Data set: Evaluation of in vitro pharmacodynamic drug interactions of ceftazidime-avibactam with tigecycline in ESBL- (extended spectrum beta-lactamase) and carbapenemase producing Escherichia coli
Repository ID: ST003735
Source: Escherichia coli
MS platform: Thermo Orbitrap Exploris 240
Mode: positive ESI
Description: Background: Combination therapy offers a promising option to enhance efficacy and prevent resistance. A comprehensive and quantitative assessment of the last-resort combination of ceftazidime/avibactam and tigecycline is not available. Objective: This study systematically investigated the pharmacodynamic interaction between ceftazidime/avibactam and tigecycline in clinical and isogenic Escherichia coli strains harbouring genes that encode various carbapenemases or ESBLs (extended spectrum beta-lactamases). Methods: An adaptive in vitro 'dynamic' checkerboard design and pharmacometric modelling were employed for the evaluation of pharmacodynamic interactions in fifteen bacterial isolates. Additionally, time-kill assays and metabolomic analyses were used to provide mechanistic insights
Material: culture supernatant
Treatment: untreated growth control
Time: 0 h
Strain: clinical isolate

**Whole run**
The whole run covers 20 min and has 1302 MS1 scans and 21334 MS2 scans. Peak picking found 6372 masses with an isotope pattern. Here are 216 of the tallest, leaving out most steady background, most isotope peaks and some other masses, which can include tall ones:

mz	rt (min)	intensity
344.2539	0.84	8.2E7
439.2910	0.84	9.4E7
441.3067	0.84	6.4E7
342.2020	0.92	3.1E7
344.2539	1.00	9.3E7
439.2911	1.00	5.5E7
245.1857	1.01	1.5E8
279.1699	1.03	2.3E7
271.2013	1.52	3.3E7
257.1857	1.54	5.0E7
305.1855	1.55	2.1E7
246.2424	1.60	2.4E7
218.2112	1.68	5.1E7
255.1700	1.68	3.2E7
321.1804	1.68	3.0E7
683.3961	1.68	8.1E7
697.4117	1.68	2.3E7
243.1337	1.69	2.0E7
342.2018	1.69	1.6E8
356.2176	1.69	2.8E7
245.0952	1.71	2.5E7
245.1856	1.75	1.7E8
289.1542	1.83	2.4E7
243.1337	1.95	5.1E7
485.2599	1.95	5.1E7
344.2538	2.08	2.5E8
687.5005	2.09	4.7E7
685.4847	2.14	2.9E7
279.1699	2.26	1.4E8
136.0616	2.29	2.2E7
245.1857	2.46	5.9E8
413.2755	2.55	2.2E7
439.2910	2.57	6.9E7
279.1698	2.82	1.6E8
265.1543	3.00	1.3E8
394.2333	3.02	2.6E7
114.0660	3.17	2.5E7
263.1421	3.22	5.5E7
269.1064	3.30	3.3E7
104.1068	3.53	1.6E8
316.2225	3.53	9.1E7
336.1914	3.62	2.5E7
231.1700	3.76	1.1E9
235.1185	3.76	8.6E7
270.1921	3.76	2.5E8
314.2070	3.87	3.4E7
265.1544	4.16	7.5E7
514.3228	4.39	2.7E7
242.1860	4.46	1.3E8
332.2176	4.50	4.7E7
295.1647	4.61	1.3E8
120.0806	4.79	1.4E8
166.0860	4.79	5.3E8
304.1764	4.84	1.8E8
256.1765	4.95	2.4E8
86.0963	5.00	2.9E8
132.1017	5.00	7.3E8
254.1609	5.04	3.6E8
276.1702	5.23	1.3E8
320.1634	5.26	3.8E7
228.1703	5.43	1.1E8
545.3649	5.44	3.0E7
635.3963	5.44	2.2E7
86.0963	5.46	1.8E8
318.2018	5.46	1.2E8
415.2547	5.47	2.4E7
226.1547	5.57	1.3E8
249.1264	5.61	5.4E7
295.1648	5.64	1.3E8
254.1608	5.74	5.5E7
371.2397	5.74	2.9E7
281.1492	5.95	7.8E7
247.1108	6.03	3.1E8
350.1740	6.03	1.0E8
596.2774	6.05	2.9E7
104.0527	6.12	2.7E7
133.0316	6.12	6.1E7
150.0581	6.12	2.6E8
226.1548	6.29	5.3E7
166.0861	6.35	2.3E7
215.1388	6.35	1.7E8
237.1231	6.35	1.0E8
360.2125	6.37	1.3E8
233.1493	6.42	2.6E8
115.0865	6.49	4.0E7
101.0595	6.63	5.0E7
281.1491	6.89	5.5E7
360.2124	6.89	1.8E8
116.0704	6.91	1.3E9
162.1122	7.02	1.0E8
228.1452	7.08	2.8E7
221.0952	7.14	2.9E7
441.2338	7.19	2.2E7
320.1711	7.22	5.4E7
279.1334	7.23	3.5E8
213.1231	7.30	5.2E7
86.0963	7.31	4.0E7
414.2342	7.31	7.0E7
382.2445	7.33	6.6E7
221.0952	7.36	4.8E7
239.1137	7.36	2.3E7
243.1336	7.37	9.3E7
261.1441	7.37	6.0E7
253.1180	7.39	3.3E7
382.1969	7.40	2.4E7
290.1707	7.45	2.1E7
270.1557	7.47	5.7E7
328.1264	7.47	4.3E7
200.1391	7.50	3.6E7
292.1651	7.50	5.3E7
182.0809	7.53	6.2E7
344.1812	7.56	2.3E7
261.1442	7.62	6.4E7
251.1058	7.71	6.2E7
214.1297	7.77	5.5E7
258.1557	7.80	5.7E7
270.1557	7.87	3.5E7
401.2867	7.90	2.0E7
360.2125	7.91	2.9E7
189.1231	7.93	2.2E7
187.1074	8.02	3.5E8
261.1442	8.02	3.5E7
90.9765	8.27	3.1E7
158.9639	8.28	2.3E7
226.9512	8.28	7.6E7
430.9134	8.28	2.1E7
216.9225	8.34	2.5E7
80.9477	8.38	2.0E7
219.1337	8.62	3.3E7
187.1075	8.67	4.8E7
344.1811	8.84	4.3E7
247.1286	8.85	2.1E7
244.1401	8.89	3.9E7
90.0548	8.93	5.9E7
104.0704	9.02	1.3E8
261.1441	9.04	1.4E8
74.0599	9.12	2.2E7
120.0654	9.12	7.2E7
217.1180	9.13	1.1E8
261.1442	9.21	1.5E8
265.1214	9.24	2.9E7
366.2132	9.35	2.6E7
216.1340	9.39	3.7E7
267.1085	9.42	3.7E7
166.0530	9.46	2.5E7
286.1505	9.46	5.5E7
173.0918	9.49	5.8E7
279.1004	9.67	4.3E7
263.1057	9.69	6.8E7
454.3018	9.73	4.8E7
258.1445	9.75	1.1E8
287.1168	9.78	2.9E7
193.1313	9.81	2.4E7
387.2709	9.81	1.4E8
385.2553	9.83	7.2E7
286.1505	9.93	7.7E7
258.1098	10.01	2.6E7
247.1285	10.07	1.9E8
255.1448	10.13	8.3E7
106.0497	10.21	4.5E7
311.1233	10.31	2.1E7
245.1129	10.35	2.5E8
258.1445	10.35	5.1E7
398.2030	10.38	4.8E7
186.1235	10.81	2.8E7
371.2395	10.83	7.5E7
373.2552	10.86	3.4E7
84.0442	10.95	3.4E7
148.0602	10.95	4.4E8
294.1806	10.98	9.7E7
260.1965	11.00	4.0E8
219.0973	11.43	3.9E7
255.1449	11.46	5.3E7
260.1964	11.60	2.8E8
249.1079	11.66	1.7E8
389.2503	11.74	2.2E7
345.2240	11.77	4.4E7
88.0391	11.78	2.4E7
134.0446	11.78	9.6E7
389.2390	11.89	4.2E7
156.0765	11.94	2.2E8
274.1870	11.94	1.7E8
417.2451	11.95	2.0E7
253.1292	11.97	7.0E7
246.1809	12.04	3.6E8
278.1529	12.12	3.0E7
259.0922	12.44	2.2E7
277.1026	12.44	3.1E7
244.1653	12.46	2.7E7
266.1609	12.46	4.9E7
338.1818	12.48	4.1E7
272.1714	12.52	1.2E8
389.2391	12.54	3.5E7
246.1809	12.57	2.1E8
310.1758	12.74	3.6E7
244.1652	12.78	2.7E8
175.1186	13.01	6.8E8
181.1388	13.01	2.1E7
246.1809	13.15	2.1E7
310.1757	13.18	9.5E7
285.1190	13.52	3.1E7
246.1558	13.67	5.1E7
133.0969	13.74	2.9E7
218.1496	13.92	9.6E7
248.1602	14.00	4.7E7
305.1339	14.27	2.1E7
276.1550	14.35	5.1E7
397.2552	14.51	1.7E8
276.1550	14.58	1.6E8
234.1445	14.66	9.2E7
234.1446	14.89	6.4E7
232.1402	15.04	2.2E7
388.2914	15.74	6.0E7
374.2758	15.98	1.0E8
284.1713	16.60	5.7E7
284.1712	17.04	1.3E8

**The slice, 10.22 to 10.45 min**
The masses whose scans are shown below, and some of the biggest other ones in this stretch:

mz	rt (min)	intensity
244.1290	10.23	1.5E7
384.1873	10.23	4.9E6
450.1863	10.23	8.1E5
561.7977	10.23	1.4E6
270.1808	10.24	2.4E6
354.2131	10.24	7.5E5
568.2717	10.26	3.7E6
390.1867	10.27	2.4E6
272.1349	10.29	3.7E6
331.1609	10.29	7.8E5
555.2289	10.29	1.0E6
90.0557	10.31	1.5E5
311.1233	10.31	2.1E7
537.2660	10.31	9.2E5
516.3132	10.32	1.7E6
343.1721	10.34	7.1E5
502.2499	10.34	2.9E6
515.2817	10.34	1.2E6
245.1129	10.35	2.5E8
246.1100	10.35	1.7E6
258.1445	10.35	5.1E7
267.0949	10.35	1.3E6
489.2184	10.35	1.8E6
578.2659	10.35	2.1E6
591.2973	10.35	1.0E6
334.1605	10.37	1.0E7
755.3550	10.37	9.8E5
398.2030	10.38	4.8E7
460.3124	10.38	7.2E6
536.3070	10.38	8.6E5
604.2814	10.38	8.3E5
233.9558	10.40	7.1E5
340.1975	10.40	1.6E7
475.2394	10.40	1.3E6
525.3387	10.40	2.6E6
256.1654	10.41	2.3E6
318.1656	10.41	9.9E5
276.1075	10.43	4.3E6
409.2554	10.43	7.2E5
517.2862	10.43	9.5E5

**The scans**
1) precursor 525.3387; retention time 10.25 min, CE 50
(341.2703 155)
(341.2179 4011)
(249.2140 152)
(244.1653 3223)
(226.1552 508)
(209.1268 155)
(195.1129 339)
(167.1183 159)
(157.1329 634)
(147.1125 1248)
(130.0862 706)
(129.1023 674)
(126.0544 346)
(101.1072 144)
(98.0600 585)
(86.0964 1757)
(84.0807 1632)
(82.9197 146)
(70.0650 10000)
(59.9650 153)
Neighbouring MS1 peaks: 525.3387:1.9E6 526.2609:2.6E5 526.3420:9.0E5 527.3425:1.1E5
C25H45N6O6+; most likely C25H44N6O6 as [M+H]+. No structure assigned.
Fragment ions:
70.0650: C4H8N+
84.0807: C5H10N+
86.0964: C5H12N+
98.0600: C5H8NO+
129.1023: C6H13N2O+
130.0862: C6H12NO2+
147.1125: C6H15N2O2+
157.1329: C8H17N2O+
226.1552: C11H20N3O2+
244.1653: C11H22N3O3+
341.2179: C16H29N4O4+ (loss of C9H16N2O2)
Candidates for C25H44N6O6 [M+H]+, with the chance of each:
CCC(C)C(NC(=O)C(C)N)C(=O)N1CCCC1C(=O)N1CCCC1C(=O)NC(CCCCN)C(=O)O (in silico): 0.15
CC(C)CC(NC(=O)C(C)N)C(=O)N1CCCC1C(=O)N1CCCC1C(=O)NC(CCCCN)C(=O)O (in silico): 0.09
other: 0.76

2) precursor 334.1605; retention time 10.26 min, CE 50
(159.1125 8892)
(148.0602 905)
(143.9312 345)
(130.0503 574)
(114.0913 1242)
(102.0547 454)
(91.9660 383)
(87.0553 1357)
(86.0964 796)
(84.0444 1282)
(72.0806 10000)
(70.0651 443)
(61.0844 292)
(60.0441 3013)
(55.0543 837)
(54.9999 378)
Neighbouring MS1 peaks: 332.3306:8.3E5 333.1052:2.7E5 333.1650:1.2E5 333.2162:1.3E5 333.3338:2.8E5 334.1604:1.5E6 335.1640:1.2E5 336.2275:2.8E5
[M+H]+ of C13H23N3O7; a weak lead is Ser-Val-Glu, CC(C)C(NC(=O)C(N)CO)C(=O)NC(CCC(=O)O)C(=O)O or something close to it.
Fragment ions:
55.0543: C4H7+
60.0441: C2H6NO+
70.0651: C4H8N+
72.0806: C4H10N+
84.0444: C4H6NO+
86.0964: C5H12N+
87.0553: C3H7N2O+
102.0547: C4H8NO2+
114.0913: C6H12NO+
130.0503: C5H8NO3+
148.0602: C5H10NO4+ (loss of C8H14N2O3)
159.1125: C7H15N2O2+ (loss of C6H9NO5)

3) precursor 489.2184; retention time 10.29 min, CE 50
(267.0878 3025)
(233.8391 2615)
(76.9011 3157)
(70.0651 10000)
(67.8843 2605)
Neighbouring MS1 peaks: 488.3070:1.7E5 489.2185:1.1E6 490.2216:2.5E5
C20H33N4O10+; most likely C10H16N2O5 as [2M+H]+. No structure assigned. Another ion of the same compound would help confirm this.
Fragment ions:
70.0651: C4H8N+
267.0878: C14H11N4O2+

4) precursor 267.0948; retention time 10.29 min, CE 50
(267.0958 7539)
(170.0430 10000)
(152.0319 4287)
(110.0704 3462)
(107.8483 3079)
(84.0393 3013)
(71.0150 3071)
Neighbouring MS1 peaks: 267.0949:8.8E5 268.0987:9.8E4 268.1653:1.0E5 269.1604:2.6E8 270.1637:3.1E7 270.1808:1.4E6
Appears at about the same time as scan 3, and together they fit one molecule, C10H16N2O5, as [2M+H]+ there and [M+Na]+ here. The ion is then C10H16N2NaO5+.
Fragment ions:
152.0319: C5H7NNaO3+ (loss of C5H9NO2)
170.0430: C5H9NNaO4+ (loss of C5H7NO)
267.0958: C10H16N2NaO5+ precursor

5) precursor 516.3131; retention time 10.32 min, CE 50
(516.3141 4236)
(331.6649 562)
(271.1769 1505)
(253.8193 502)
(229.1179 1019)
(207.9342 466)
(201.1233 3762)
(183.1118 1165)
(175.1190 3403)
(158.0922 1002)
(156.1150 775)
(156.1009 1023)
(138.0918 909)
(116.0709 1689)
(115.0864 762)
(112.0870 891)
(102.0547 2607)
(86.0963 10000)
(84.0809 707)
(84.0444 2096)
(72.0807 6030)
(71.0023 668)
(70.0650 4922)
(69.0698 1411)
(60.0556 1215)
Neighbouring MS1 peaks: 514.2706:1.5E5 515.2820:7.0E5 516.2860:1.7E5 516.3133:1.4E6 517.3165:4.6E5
C22H42N7O7+; most likely C22H41N7O7 as [M+H]+. No structure assigned. Class: Polypeptides.
Fragment ions:
69.0698: C5H9+
70.0650: C4H8N+
72.0807: C4H10N+
84.0444: C4H6NO+
84.0809: C5H10N+
86.0963: C5H12N+
102.0547: C4H8NO2+
112.0870: C5H10N3+
115.0864: C5H11N2O+
116.0709: C5H10NO2+
138.0918: C8H12NO+
156.1009: C8H14NO2+
158.0922: C6H12N3O2+
175.1190: C6H15N4O2+
183.1118: C9H15N2O2+
201.1233: C9H17N2O3+
229.1179: C10H17N2O4+
271.1769: C12H23N4O3+
516.3141: C22H42N7O7+ precursor
Candidates for C22H41N7O7 [M+H]+, with the chance of each:
CCC(C)C(NC(=O)C(NC(=O)C(N)CCC(=O)O)C(C)C)C(=O)NC(CCCNC(=N)N)C(=O)O (in silico): 0.13
other: 0.87

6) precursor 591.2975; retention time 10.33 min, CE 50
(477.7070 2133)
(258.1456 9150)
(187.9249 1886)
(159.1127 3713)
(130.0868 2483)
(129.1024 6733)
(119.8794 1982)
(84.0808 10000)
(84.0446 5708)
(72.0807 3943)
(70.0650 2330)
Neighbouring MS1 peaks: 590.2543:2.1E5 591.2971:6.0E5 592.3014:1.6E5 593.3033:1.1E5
C24H43N6O11+; most likely C24H42N6O11 as [M+H]+. No structure assigned.
Fragment ions:
70.0650: C4H8N+
72.0807: C4H10N+
84.0446: C4H6NO+
84.0808: C5H10N+
129.1024: C6H13N2O+
130.0868: C6H12NO2+
159.1127: C7H15N2O2+

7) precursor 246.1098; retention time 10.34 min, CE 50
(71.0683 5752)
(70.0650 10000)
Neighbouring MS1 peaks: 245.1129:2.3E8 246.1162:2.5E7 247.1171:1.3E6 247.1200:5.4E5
Composition C12H17NNaO3+; not identified further. Another ion of the same compound would help confirm this.
Fragment ions:
70.0650: C4H8N+ (loss of C8H9NaO3)

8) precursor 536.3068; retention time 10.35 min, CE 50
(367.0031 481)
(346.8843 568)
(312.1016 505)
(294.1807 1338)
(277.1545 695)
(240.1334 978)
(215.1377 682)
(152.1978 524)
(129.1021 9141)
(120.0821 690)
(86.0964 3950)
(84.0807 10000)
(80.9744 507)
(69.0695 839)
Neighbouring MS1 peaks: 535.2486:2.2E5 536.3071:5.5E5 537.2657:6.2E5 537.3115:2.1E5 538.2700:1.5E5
C26H42N5O7+; most likely C26H41N5O7 as [M+H]+. No structure assigned.
Fragment ions:
69.0695: C5H9+
84.0807: C5H10N+
86.0964: C5H12N+
129.1021: C6H13N2O+
240.1334: C11H18N3O3+
277.1545: C15H21N2O3+
294.1807: C15H24N3O3+
Candidates for C26H41N5O7 [M+H]+, with the chance of each:
CCC(C)C(N)C(=O)NC(CCC(=O)O)C(=O)NC(CCCCN)C(=O)NC(Cc1ccccc1)C(=O)O (in silico): 0.20
other: 0.80

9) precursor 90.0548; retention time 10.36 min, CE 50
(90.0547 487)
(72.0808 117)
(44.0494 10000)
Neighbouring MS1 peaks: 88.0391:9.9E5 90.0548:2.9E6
Tentatively Alanine, CC(N)C(=O)O (C3H7NO2, [M+H]+).
Fragment ions:
44.0494: C2H6N+ (loss of CH2O2)
90.0547: C3H8NO2+ precursor
Candidates for C3H7NO2 [M+H]+, with the chance of each:
Alanine, CC(N)C(=O)O: 0.51
Sarcosine, CNCC(=O)O: 0.13
other: 0.36

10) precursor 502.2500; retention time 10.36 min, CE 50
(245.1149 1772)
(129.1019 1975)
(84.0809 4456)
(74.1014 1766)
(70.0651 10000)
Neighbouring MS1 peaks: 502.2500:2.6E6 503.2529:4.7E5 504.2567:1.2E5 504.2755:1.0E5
Best ion formula, uncertain: C21H36N5O9+.
Fragment ions:
70.0651: C4H8N+
84.0809: C5H10N+
129.1019: C6H13N2O+
245.1149: C13H15N3O2+•

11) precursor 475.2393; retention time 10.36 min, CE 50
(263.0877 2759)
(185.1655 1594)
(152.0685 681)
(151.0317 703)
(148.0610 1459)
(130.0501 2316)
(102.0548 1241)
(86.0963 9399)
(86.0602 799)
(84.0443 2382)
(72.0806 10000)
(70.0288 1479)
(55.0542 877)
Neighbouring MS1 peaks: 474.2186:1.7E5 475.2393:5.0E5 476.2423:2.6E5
Fragments with one fitting formula: 130.0501 C5H8NO3+, 102.0548 C4H8NO2+, 86.0963 C5H12N+, 86.0602 C4H8NO+, 84.0443 C4H6NO+, 72.0806 C4H10N+, 70.0288 C3H4NO+, 55.0542 C4H7+. Often a marker: 86.0963 (leucine or isoleucine immonium), 84.0443 (glutamate or glutamine fragment); isomers are possible.

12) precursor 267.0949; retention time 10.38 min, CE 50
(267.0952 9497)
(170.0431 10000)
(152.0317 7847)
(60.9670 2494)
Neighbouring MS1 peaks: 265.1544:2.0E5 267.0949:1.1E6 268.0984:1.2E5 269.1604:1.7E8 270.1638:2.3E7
Appears at about the same time as scan 3, and together they fit one molecule, C10H16N2O5, as [2M+H]+ there and [M+Na]+ here. So this ion is probably C10H16N2NaO5+.
Fragment ions:
152.0317: C5H7NNaO3+ (loss of C5H9NO2)
170.0431: C5H9NNaO4+ (loss of C5H7NO)
267.0952: C10H16N2NaO5+ precursor
Candidates for C10H16N2O5 [M+Na]+, with the chance of each:
2-(cyclobutylcarbamoylamino)pentanedioic acid, O=C(O)CCC(NC(=O)NC1CCC1)C(=O)O: 0.10
other: 0.90

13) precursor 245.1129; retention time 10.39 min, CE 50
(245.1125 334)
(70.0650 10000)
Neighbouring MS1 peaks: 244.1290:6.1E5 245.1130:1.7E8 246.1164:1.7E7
Elutes with scan 3, and together they fit one molecule, C10H16N2O5, as [2M+H]+ there and [M+H]+ here. So this ion is probably C10H17N2O5+.
Fragment ions:
70.0650: C4H8N+ (loss of C6H9NO5)
245.1125: C10H17N2O5+ precursor
Candidates, with the chance of each:
Prolylglutamic acid, O=C(O)CCC(NC(=O)C1CCCN1)C(=O)O as [M+H]+: 0.25
CC(CO)C(N)C(=O)NC(CCC(=O)O)C(=O)O as [M+H-H2O]+ (in silico): 0.03
other: 0.72

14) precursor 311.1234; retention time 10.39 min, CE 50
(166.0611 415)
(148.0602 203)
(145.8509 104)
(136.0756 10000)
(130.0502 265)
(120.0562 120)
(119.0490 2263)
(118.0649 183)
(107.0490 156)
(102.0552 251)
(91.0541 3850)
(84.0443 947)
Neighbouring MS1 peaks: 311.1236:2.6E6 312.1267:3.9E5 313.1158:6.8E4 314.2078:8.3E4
[M+H]+ of C14H18N2O6; probably tyrosylglutamic acid, NC(Cc1ccc(O)cc1)C(=O)NC(CCC(=O)O)C(=O)O or a near isomer.
Fragment ions:
84.0443: C4H6NO+
91.0541: C7H7+
119.0490: C8H7O+ (loss of C6H12N2O5)
136.0756: C8H10NO+ (loss of C6H9NO5)

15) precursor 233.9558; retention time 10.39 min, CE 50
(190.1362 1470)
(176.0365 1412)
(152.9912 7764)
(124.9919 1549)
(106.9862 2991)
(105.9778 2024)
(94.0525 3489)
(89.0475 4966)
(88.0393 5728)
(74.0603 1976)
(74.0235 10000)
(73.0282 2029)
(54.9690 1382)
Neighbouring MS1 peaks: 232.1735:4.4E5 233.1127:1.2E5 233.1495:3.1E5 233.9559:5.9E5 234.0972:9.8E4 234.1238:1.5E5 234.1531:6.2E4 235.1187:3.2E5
Unassigned.

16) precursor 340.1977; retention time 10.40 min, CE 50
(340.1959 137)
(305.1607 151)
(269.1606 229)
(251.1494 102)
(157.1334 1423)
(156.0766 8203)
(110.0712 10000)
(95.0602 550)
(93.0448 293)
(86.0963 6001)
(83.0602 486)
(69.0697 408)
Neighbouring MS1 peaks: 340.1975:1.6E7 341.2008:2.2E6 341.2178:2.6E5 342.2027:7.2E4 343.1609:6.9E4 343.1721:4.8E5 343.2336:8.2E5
C15H26N5O4+; most likely C15H25N5O4 as [M+H]+. No structure assigned.
Fragment ions:
69.0697: C5H9+
83.0602: C4H7N2+
86.0963: C5H12N+
95.0602: C5H7N2+
110.0712: C5H8N3+
156.0766: C6H10N3O2+ (loss of C9H16N2O2)
157.1334: C8H17N2O+ (loss of C7H9N3O3)
340.1959: C15H26N5O4+ precursor
Candidates for C15H25N5O4 [M+H]+, with the chance of each:
CCC(C)C(NC(=O)C(C)N)C(=O)NC(Cc1cnc[nH]1)C(=O)O: 0.46
CC(C)CC(NC(=O)C(C)N)C(=O)NC(Cc1cnc[nH]1)C(=O)O: 0.05
other: 0.49

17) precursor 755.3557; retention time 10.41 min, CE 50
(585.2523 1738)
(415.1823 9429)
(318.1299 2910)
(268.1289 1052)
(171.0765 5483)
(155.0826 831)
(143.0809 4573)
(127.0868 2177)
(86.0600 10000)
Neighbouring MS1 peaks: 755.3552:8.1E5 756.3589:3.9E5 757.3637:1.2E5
Fragments with one fitting formula: 171.0765 C7H11N2O3+, 143.0809 C6H11N2O2+, 127.0868 C6H11N2O+, 86.0600 C4H8NO+.

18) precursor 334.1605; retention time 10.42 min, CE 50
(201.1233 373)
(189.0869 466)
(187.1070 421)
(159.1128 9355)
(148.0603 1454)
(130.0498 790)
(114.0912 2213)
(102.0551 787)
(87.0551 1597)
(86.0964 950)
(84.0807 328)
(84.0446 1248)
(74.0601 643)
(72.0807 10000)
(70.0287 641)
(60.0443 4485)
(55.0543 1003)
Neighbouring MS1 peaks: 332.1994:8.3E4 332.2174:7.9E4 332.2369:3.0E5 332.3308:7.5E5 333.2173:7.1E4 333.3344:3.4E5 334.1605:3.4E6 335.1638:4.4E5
[M+H]+ of C13H23N3O7; a weak lead is Ser-Val-Glu, CC(C)C(NC(=O)C(N)CO)C(=O)NC(CCC(=O)O)C(=O)O or something close to it.
Fragment ions:
55.0543: C4H7+
60.0443: C2H6NO+
70.0287: C3H4NO+
72.0807: C4H10N+
74.0601: C3H8NO+
84.0446: C4H6NO+
86.0964: C5H12N+
87.0551: C3H7N2O+
102.0551: C4H8NO2+
114.0912: C6H12NO+
130.0498: C5H8NO3+
148.0603: C5H10NO4+ (loss of C8H14N2O3)
159.1128: C7H15N2O2+ (loss of C6H9NO5)
187.1070: C8H15N2O3+ (loss of C5H9NO4)
189.0869: C7H13N2O4+ (loss of C6H11NO3)

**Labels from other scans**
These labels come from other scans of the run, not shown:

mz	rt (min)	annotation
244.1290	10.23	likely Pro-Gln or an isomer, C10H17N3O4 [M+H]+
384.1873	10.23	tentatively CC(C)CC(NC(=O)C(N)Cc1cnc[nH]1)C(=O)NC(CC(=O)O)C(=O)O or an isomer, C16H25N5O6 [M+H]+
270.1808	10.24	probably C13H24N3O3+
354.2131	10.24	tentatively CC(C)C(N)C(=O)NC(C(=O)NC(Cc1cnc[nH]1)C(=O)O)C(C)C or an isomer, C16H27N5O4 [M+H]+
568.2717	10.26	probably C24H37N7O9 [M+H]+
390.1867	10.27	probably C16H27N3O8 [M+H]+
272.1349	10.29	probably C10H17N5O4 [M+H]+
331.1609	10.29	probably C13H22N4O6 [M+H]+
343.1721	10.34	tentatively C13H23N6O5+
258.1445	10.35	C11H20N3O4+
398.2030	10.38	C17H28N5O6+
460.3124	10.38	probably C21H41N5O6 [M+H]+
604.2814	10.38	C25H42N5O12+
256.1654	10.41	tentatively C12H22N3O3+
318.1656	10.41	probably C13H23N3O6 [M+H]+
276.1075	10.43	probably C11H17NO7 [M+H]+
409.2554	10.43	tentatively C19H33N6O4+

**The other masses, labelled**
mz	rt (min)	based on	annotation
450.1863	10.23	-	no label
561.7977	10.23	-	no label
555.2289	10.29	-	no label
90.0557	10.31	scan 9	tentatively Alanine, C3H7NO2 [M+H]+
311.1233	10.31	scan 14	likely tyrosylglutamic acid or an isomer, C14H18N2O6 [M+H]+
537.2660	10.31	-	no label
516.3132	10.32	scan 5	probably C22H41N7O7 [M+H]+
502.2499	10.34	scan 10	tentatively C21H36N5O9+
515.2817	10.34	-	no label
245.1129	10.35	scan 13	probably C10H16N2O5 [M+H]+
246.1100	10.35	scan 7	probably C12H17NNaO3+
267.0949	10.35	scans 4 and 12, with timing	probably [M+Na]+ of the molecule that gives 245.1129 (C10H16N2O5)
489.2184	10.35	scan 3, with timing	probably [2M+H]+ of the molecule that gives 245.1129 (C10H16N2O5)
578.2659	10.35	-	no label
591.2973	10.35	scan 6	probably C24H42N6O11 [M+H]+
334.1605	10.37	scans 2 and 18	tentatively Ser-Val-Glu or an isomer, C13H23N3O7 [M+H]+
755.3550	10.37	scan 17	no label
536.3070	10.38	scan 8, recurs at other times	probably C26H41N5O7 [M+H]+ (perhaps background, or a peak's tail)
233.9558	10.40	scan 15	no label
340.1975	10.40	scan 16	probably C15H25N5O4 [M+H]+
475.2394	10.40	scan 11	no label
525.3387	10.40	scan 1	probably C25H44N6O6 [M+H]+
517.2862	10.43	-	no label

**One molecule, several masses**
- At 10.35 min, 3 masses probably come from one molecule, C10H16N2O5: 245.1129 [M+H]+, 267.0949 [M+Na]+ and 489.2184 [2M+H]+.